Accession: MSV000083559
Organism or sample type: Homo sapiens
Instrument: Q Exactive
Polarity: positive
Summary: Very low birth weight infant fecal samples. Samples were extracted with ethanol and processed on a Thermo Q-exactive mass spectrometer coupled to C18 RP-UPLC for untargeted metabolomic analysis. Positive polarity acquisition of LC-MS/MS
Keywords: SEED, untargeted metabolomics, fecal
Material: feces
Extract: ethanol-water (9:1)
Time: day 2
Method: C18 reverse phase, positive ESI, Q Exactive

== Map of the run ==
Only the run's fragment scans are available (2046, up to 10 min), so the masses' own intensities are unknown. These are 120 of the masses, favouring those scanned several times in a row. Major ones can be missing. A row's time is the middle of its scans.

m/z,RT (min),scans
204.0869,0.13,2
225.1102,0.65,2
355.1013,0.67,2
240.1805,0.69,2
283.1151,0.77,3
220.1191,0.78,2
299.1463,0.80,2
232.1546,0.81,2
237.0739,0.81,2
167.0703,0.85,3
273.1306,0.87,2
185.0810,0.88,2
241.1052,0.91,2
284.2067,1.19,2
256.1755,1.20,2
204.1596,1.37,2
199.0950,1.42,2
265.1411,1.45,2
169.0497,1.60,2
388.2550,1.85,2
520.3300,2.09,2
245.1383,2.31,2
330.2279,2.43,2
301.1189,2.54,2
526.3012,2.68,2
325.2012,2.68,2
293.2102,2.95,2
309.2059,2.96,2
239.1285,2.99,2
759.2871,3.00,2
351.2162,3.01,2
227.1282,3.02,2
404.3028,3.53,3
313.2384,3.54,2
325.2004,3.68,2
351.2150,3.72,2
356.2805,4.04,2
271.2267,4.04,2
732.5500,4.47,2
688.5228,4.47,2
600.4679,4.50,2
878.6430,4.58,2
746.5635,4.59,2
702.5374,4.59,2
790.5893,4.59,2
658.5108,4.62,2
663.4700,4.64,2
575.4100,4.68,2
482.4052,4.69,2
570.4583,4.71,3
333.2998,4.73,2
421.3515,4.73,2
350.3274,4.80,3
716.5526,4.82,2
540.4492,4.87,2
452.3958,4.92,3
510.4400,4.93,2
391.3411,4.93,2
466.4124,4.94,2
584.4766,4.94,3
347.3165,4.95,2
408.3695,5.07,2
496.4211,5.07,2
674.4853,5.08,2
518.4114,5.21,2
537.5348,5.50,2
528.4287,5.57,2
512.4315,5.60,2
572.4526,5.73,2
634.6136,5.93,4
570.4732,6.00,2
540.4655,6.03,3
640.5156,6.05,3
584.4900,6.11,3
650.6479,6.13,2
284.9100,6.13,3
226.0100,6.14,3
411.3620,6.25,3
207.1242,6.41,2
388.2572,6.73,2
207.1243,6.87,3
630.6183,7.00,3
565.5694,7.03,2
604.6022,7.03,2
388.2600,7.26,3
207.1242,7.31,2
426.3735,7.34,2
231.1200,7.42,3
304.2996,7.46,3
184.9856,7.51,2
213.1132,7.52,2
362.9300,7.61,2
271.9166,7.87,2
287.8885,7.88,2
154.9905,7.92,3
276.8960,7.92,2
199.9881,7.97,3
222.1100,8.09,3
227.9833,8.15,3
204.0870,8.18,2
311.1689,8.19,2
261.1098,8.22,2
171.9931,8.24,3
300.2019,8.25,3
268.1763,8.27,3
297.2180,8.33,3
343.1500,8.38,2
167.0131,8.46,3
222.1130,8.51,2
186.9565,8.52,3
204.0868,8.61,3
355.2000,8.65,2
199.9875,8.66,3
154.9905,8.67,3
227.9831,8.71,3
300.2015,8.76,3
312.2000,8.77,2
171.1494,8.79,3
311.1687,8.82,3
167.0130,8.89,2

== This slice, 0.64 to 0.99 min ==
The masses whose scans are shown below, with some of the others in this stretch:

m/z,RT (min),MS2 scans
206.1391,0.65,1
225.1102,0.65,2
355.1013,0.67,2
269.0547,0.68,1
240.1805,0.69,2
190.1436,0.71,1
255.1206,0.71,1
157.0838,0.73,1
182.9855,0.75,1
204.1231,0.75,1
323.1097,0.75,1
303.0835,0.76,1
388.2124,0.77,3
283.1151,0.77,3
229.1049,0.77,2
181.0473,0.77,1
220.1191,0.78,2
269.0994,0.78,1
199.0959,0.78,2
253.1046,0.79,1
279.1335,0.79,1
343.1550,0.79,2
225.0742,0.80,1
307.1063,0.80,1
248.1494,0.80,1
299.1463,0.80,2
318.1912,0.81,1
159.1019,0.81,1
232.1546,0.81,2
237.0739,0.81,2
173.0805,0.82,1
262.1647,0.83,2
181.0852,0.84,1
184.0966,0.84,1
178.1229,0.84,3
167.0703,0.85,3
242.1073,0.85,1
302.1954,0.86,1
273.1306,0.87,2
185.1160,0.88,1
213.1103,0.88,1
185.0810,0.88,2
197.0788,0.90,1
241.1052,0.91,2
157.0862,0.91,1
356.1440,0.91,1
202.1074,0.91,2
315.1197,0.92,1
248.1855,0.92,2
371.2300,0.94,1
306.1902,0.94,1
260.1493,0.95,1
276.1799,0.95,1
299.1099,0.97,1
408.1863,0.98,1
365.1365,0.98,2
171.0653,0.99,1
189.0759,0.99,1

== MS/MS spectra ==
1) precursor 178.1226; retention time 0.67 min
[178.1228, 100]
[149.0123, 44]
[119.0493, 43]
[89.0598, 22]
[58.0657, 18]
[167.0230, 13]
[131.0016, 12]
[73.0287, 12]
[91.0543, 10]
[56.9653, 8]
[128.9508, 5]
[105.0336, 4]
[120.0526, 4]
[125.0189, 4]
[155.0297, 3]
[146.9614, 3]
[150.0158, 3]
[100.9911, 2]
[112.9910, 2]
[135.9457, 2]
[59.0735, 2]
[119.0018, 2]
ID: Ion C11H16NO+, likely [M]+ of C11H16NO; structure open.

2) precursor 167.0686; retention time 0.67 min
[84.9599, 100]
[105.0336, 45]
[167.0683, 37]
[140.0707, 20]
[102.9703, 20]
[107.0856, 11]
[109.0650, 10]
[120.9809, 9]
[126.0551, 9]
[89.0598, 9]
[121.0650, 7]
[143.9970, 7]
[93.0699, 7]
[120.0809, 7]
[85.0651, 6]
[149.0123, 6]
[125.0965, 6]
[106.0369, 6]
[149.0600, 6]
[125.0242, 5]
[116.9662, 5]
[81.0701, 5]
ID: Best ion formula, uncertain: C7H12NaO3+. Another ion of the same compound would help confirm this. Some main peaks are unassigned, so the spectrum may be mixed.

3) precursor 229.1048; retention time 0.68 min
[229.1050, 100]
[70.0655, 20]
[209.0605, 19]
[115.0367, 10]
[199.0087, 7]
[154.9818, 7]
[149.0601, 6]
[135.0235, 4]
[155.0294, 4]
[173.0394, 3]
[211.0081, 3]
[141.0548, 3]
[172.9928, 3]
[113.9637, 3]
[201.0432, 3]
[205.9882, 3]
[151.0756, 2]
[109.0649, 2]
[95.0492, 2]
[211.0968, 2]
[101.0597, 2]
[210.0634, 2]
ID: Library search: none. No formula scored well. Low-mass fragments fit 70.0655 C4H8N+. Possible markers: 70.0655 (proline immonium).

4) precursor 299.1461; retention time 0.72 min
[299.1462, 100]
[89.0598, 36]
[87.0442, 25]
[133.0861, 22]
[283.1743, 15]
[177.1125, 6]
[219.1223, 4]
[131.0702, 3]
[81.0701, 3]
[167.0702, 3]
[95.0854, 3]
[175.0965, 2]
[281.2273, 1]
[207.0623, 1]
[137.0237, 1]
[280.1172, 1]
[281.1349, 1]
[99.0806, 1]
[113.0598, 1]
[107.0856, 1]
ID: Best ion formula, uncertain: C13H24NaO6+. A better scan would help confirm this.
Assigned peaks: m/z 81.0701 C6H9+; m/z 87.0442 C4H7O2+; m/z 89.0598 C4H9O2+; m/z 95.0854 C7H11+; m/z 131.0702 C6H11O3+; m/z 133.0861 C6H13O3+; m/z 175.0965 C8H15O4+; m/z 177.1125 C8H17O4+; m/z 219.1223 C10H19O5+; m/z 299.1462 precursor

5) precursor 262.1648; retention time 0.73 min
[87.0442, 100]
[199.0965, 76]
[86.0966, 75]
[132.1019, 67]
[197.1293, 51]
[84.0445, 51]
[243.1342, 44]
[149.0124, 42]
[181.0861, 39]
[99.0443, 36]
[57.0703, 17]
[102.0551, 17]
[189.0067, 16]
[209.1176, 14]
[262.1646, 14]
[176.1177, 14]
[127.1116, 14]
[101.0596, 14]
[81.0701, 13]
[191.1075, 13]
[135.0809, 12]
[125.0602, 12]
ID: Best ion formula, uncertain: C12H24NO5+. A better scan would help confirm this.
Assigned peaks: m/z 57.0703 C4H9+; m/z 81.0701 C6H9+; m/z 84.0445 C4H6NO+; m/z 86.0966 C5H12N+; m/z 87.0442 C4H7O2+; m/z 99.0443 C5H7O2+; m/z 101.0596 C5H9O2+; m/z 102.0551 C4H8NO2+; m/z 125.0602 C7H9O2+; m/z 127.1116 C8H15O+; m/z 132.1019 C6H14NO2+; m/z 135.0809 C9H11O+; m/z 181.0861 C10H13O3+; m/z 191.1075 C12H15O2+; m/z 199.0965 C10H15O4+; m/z 209.1176 C12H17O3+; m/z 262.1646 precursor

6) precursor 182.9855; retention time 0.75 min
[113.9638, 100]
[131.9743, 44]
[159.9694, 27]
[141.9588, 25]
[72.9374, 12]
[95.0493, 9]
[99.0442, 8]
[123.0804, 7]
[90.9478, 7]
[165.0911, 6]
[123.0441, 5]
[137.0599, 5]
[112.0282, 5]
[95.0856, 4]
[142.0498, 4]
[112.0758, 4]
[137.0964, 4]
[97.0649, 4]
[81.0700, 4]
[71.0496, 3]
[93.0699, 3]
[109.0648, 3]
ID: Reads as iron adduct ion (FeC5H7N2O2+). A better scan would help confirm this.

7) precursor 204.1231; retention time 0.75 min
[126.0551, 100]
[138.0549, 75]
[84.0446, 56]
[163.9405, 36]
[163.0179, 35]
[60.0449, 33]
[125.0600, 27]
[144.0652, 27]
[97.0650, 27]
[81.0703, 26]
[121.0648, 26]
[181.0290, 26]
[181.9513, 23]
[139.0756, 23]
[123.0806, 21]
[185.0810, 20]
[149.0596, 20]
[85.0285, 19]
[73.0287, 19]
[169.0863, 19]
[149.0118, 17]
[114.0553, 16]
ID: Ion formula C9H18NO4+; adduct and structure open. A better scan would help confirm this.
Assigned peaks: m/z 60.0449 C2H6NO+; m/z 73.0287 C3H5O2+; m/z 81.0703 C6H9+; m/z 84.0446 C4H6NO+; m/z 85.0285 C4H5O2+; m/z 97.0650 C6H9O+; m/z 114.0553 C5H8NO2+; m/z 121.0648 C8H9O+; m/z 123.0806 C8H11O+; m/z 125.0600 C7H9O2+; m/z 126.0551 C6H8NO2+; m/z 138.0549 C7H8NO2+; m/z 139.0756 C8H11O2+; m/z 144.0652 C6H10NO3+; m/z 169.0863 C9H13O3+

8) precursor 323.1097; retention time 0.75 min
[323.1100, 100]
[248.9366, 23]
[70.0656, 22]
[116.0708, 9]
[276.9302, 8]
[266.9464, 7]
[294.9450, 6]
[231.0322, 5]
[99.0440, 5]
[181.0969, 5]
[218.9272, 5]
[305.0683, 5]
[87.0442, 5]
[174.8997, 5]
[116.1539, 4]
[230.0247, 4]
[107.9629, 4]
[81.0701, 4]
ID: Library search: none. No formula scored well. Low-mass fragments fit 116.0708 C5H10NO2+, 87.0442 C4H7O2+, 81.0701 C6H9+, 70.0656 C4H8N+. Possible markers: 70.0656 (proline immonium).

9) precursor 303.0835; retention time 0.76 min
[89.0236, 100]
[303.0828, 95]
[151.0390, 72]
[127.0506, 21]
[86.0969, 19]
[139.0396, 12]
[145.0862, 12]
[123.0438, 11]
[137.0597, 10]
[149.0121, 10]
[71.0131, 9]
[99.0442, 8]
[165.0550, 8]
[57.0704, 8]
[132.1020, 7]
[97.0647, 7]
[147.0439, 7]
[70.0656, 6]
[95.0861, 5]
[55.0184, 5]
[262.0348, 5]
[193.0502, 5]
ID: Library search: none. Formula candidates: C11H15N2O8+ 0.32; C12H19N2O3S2+ 0.16. Mass differences fit C6H8O6 to 127.0506. Low-mass fragments fit 139.0396 C7H7O3+, 95.0861 C7H11+, 89.0236 C3H5O3+, 86.0969 C5H12N+, 71.0131 C3H3O2+, 70.0656 C4H8N+, 57.0704 C4H9+, 55.0184 C3H3O+. Possible markers: 86.0969 (leucine or isoleucine immonium).

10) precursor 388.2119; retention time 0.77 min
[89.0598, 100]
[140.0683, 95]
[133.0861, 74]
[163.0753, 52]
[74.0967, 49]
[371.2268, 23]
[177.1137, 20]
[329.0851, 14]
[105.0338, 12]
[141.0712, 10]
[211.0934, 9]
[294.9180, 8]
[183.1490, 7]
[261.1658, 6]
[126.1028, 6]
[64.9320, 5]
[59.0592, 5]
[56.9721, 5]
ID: Best ion formula, uncertain: C22H30NO5+. A better scan would help confirm this.
Assigned peaks: m/z 74.0967 C4H12N+; m/z 105.0338 C7H5O+; m/z 163.0753 C10H11O2+; m/z 261.1658 C20H21+

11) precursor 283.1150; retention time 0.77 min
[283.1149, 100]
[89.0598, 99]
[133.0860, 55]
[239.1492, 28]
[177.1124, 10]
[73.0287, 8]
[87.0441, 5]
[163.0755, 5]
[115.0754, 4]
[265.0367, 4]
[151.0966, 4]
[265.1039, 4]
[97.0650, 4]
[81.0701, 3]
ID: Best ion formula, uncertain: C12H20NaO6+.
Assigned peaks: m/z 73.0287 C3H5O2+; m/z 87.0441 C4H7O2+; m/z 89.0598 C4H9O2+; m/z 115.0754 C6H11O2+; m/z 133.0860 C6H13O3+; m/z 163.0755 C10H11O2+; m/z 177.1124 C8H17O4+; m/z 283.1149 precursor

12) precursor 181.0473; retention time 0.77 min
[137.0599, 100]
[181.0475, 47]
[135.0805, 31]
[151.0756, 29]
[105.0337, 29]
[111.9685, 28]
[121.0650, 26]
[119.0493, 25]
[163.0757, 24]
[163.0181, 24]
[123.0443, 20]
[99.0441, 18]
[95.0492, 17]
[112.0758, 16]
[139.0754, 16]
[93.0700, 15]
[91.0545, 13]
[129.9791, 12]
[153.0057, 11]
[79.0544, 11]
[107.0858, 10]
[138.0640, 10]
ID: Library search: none. No formula scored well. Low-mass fragments fit 79.0544 C6H7+.

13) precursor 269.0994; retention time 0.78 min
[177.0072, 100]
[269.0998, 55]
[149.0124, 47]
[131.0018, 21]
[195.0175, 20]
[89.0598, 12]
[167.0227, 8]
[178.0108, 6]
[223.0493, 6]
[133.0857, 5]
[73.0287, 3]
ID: Best ion formula, uncertain: C11H18NaO6+. A better scan would help confirm this. Some main peaks are unassigned, so the spectrum may be mixed.

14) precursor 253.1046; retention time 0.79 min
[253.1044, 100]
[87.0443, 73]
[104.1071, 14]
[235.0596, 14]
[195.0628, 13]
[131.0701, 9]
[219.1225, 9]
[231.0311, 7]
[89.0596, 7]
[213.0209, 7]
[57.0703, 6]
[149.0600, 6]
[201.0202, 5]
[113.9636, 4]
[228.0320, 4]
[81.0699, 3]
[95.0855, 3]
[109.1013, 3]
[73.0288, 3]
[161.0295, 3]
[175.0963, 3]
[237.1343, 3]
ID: Ion C11H18NaO5+, likely [M+Na]+ of C11H18O5; structure open.
Assigned peaks: m/z 57.0703 C4H9+; m/z 81.0699 C6H9+; m/z 87.0443 C4H7O2+; m/z 89.0596 C4H9O2+; m/z 95.0855 C7H11+; m/z 131.0701 C6H11O3+; m/z 149.0600 C9H9O2+; m/z 195.0628 C8H12NaO4+; m/z 253.1044 precursor

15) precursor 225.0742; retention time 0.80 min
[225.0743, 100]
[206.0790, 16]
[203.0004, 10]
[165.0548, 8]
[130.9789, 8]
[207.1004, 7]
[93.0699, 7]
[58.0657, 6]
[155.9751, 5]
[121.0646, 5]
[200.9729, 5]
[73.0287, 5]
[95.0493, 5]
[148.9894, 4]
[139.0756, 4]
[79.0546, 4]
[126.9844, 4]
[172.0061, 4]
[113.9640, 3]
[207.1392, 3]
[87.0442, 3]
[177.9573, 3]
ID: Best ion formula, uncertain: C9H14NaO5+. A better scan would help confirm this.

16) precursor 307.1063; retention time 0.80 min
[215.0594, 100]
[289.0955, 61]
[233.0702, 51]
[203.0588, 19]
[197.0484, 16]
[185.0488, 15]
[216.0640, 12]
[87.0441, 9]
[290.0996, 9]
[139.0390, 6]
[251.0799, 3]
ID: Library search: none. No formula scored well. Mass differences fit H2O to 289.0955. Low-mass fragments fit 87.0441 C4H7O2+.

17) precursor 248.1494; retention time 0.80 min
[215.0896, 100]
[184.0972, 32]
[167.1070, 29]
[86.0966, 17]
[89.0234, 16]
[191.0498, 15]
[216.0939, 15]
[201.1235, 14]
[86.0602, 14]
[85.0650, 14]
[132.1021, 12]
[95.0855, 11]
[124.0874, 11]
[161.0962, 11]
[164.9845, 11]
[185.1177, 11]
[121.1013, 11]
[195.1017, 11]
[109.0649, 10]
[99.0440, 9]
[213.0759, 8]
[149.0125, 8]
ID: Comes out with scan 14, and together they fit one molecule, C11H18O5, as [M+Na]+ there and [M+NH4]+ here. That would make the ion C11H22NO5+.
Assigned peaks: m/z 85.0650 C5H9O+; m/z 89.0234 C3H5O3+; m/z 95.0855 C7H11+; m/z 99.0440 C5H7O2+; m/z 109.0649 C7H9O+; m/z 121.1013 C9H13+; m/z 167.1070 C10H15O2+; m/z 184.0972 C9H14NO3+; m/z 185.1177 C10H17O3+; m/z 195.1017 C11H15O3+

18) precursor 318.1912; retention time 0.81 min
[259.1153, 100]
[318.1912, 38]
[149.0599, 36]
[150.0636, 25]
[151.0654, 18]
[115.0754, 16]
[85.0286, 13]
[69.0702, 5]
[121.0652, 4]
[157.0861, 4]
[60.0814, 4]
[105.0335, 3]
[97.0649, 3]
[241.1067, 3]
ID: Ion formula C15H28NO6+; adduct and structure open. A better scan would help confirm this.

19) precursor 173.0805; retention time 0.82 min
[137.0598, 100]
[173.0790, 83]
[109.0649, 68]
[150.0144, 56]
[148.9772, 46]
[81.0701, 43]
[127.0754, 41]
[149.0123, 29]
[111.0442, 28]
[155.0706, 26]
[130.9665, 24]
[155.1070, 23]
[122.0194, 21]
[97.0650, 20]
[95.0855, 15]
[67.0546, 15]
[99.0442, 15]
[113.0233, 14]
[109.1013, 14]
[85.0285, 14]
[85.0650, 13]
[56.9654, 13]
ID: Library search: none. No formula scored well. Mass differences fit H2O to 155.0706, 2 H2O to 137.0598, CH2O2 to 127.0754, CH2O2 + H2O to 109.0649. Low-mass fragments fit 113.0233 C5H5O3+, 95.0855 C7H11+, 85.0285 C4H5O2+, 81.0701 C6H9+, 67.0546 C5H7+.

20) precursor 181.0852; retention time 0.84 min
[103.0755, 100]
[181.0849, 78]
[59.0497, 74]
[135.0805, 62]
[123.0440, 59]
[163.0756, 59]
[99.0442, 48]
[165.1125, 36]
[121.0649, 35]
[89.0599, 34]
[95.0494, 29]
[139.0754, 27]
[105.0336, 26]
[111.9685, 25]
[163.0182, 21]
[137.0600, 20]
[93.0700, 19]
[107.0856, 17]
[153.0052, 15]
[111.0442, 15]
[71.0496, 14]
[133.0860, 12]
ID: Ion formula C10H13O3+; adduct and structure open. A better scan would help confirm this.
Assigned peaks: m/z 59.0497 C3H7O+; m/z 71.0496 C4H7O+; m/z 89.0599 C4H9O2+; m/z 93.0700 C7H9+; m/z 95.0494 C6H7O+; m/z 99.0442 C5H7O2+; m/z 105.0336 C7H5O+; m/z 107.0856 C8H11+; m/z 111.0442 C6H7O2+; m/z 121.0649 C8H9O+; m/z 123.0440 C7H7O2+; m/z 135.0805 C9H11O+; m/z 137.0600 C8H9O2+; m/z 139.0754 C8H11O2+; m/z 163.0756 C10H11O2+; m/z 181.0849 precursor

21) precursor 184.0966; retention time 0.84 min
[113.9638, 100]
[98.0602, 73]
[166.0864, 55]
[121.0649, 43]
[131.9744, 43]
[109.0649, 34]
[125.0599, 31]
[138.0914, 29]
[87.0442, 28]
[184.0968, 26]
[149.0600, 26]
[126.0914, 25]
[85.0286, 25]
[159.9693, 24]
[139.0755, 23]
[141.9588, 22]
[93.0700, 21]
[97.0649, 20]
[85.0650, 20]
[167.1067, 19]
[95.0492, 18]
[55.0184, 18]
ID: Ion formula C9H14NO3+; adduct and structure open.
Assigned peaks: m/z 55.0184 C3H3O+; m/z 85.0286 C4H5O2+; m/z 85.0650 C5H9O+; m/z 87.0442 C4H7O2+; m/z 93.0700 C7H9+; m/z 95.0492 C6H7O+; m/z 97.0649 C6H9O+; m/z 98.0602 C5H8NO+; m/z 109.0649 C7H9O+; m/z 121.0649 C8H9O+; m/z 125.0599 C7H9O2+; m/z 126.0914 C7H12NO+; m/z 138.0914 C8H12NO+; m/z 139.0755 C8H11O2+; m/z 149.0600 C9H9O2+; m/z 166.0864 C9H12NO2+; m/z 184.0968 precursor

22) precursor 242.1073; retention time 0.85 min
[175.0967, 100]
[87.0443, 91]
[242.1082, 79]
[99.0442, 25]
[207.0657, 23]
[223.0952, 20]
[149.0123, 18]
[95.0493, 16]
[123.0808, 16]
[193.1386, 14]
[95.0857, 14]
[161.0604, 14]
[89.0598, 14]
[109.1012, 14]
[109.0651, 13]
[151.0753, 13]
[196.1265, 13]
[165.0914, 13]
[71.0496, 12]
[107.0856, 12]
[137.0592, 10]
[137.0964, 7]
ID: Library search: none. No formula scored well. Low-mass fragments fit 109.1012 C8H13+, 107.0856 C8H11+, 95.0857 C7H11+, 89.0598 C4H9O2+, 71.0496 C4H7O+.

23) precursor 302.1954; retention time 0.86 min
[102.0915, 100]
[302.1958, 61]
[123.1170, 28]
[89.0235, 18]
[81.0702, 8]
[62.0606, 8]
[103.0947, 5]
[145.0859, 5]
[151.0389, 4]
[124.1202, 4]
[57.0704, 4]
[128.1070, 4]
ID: [M+H]+ of C15H27NO5; best candidate, uncertain: CC1(C)CC(OC(=O)CCC(=O)O)CC(C)(C)N1CCO.
Chance of each structure for C15H27NO5 [M+H]+: CC1(C)CC(OC(=O)CCC(=O)O)CC(C)(C)N1CCO (63%); CC1(C)CC(O)CC(C)(C)N1CCOC(=O)CCC(=O)O (5%); CCON1C(C)(C)CC(OC(=O)CCC(=O)O)CC1(C)C (4%); CC(O)N1C(C)(C)CC(OC(=O)CCC(=O)O)CC1(C)C (3%); none of these (25%)
Assigned peaks: m/z 62.0606 C2H8NO+; m/z 81.0702 C6H9+; m/z 89.0235 C3H5O3+; m/z 102.0915 C5H12NO+; m/z 123.1170 C9H15+; m/z 145.0859 C7H13O3+; m/z 151.0389 C8H7O3+; m/z 302.1958 precursor

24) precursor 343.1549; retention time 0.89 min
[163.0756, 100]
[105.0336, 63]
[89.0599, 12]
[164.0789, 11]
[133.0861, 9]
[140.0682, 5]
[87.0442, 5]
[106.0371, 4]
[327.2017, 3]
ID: [M+H]+ of C20H22O5; best candidate, uncertain: Di(propylene glycol) dibenzoate, CC(COCC(C)OC(=O)c1ccccc1)OC(=O)c1ccccc1.
Chance of each structure for C20H22O5 [M+H]+: Di(propylene glycol) dibenzoate, CC(COCC(C)OC(=O)c1ccccc1)OC(=O)c1ccccc1 (60%); 2-(2-benzoyloxypropoxy)propyl benzoate, CC(COC(=O)c1ccccc1)OCC(C)OC(=O)c1ccccc1 (11%); 3-(3-benzoyloxypropoxy)propyl benzoate, O=C(OCCCOCCCOC(=O)c1ccccc1)c1ccccc1 (10%); 2-(1-benzoyloxypropan-2-yloxy)propyl benzoate, CC(COC(=O)c1ccccc1)OC(C)COC(=O)c1ccccc1 (9%); none of these (10%)
Assigned peaks: m/z 87.0442 C4H7O2+; m/z 105.0336 C7H5O+; m/z 163.0756 C10H11O2+

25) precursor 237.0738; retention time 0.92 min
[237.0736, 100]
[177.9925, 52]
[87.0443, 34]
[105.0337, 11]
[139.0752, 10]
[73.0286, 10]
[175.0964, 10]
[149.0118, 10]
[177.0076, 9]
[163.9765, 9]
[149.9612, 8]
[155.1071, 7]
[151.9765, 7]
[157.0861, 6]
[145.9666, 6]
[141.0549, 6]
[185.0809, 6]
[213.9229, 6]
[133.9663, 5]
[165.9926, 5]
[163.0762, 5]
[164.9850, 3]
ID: Best ion formula, uncertain: C10H14NaO5+. A better scan would help confirm this.

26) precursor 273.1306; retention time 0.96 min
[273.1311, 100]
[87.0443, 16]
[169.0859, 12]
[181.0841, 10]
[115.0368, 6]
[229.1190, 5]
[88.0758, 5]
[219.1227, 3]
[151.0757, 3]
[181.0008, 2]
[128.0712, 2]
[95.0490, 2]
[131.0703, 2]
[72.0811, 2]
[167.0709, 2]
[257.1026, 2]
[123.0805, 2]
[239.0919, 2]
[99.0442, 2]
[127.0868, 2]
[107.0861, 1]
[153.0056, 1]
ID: Best ion formula, uncertain: C11H22NaO6+. A better scan would help confirm this.
Assigned peaks: m/z 87.0443 C4H7O2+; m/z 95.0490 C6H7O+; m/z 99.0442 C5H7O2+; m/z 107.0861 C8H11+; m/z 115.0368 C3H8NaO3+; m/z 123.0805 C8H11O+; m/z 131.0703 C6H11O3+; m/z 151.0757 C9H11O2+; m/z 167.0709 C9H11O3+; m/z 169.0859 C9H13O3+; m/z 181.0841 C8H14NaO3+; m/z 219.1227 C10H19O5+; m/z 273.1311 precursor

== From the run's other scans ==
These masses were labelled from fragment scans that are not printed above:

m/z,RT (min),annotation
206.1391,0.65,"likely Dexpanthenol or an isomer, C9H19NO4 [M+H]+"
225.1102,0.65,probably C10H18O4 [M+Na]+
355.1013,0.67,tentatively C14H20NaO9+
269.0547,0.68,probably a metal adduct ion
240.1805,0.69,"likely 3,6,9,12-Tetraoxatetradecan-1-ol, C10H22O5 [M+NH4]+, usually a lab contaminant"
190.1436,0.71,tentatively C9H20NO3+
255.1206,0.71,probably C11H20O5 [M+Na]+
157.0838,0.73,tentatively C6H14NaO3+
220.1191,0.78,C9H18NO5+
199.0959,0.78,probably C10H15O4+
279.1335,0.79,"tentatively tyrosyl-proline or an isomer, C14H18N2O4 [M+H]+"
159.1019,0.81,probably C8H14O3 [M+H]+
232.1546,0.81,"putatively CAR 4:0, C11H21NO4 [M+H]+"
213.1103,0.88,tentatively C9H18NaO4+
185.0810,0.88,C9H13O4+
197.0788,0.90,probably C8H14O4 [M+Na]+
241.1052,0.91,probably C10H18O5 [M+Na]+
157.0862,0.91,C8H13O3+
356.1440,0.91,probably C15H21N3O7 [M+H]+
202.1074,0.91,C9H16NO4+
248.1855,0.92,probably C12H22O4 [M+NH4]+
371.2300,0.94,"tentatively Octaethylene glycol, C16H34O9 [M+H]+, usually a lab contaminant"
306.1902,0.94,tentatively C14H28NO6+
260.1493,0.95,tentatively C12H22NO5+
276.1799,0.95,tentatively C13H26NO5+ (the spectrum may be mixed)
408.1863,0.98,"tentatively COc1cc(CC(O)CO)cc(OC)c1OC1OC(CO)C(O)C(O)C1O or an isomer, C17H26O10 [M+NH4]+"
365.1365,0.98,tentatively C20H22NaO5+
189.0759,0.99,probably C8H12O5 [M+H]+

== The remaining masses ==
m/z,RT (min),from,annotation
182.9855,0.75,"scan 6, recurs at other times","probably an iron adduct ion (perhaps background, or a peak's tail)"
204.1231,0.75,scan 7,probably C9H18NO4+
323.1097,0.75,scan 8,not assigned
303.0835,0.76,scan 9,not assigned
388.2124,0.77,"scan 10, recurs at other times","tentatively C22H30NO5+ (perhaps background, or a peak's tail)"
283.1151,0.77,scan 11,tentatively C12H20NaO6+
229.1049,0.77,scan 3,not assigned
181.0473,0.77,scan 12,not assigned
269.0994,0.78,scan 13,tentatively C11H18NaO6+ (the spectrum may be mixed)
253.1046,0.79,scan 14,probably C11H18O5 [M+Na]+
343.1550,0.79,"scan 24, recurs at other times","tentatively Di(propylene glycol) dibenzoate, C20H22O5 [M+H]+, usually a lab contaminant (perhaps background, or a peak's tail)"
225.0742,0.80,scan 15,tentatively C9H14NaO5+
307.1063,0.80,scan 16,not assigned
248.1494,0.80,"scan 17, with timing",probably [M+NH4]+ of the molecule that gives 253.1046 (C11H18O5)
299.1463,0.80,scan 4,tentatively C13H24NaO6+
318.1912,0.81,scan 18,probably C15H28NO6+
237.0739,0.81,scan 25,tentatively C10H14NaO5+
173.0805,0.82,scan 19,not assigned
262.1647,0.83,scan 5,tentatively C12H24NO5+
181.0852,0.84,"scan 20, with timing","probably C10H13O3+, though it may just be [M+Na]+ of the molecule that gives 159.1019 (C8H14O3)"
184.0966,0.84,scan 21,C9H14NO3+
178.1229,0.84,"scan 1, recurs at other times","probably C11H16NO [M]+ (perhaps background, or a peak's tail)"
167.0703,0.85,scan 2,tentatively C7H12NaO3+ (the spectrum may be mixed)
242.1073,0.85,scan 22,not assigned
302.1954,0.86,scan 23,"tentatively CC1(C)CC(OC(=O)CCC(=O)O)CC(C)(C)N1CCO, C15H27NO5 [M+H]+, usually a lab contaminant"
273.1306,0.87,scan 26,tentatively C11H22NaO6+
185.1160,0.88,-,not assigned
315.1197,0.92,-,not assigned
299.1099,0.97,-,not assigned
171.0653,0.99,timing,probably [M+H-H2O]+ of the molecule that gives 189.0759 (C8H12O5)

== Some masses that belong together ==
- At 0.79 min, 2 masses probably come from one molecule, C11H18O5: 253.1046 [M+Na]+ and 248.1494 [M+NH4]+.
- At 0.99 min, 2 masses probably come from one molecule, C8H12O5: 189.0759 [M+H]+ and 171.0653 [M+H-H2O]+.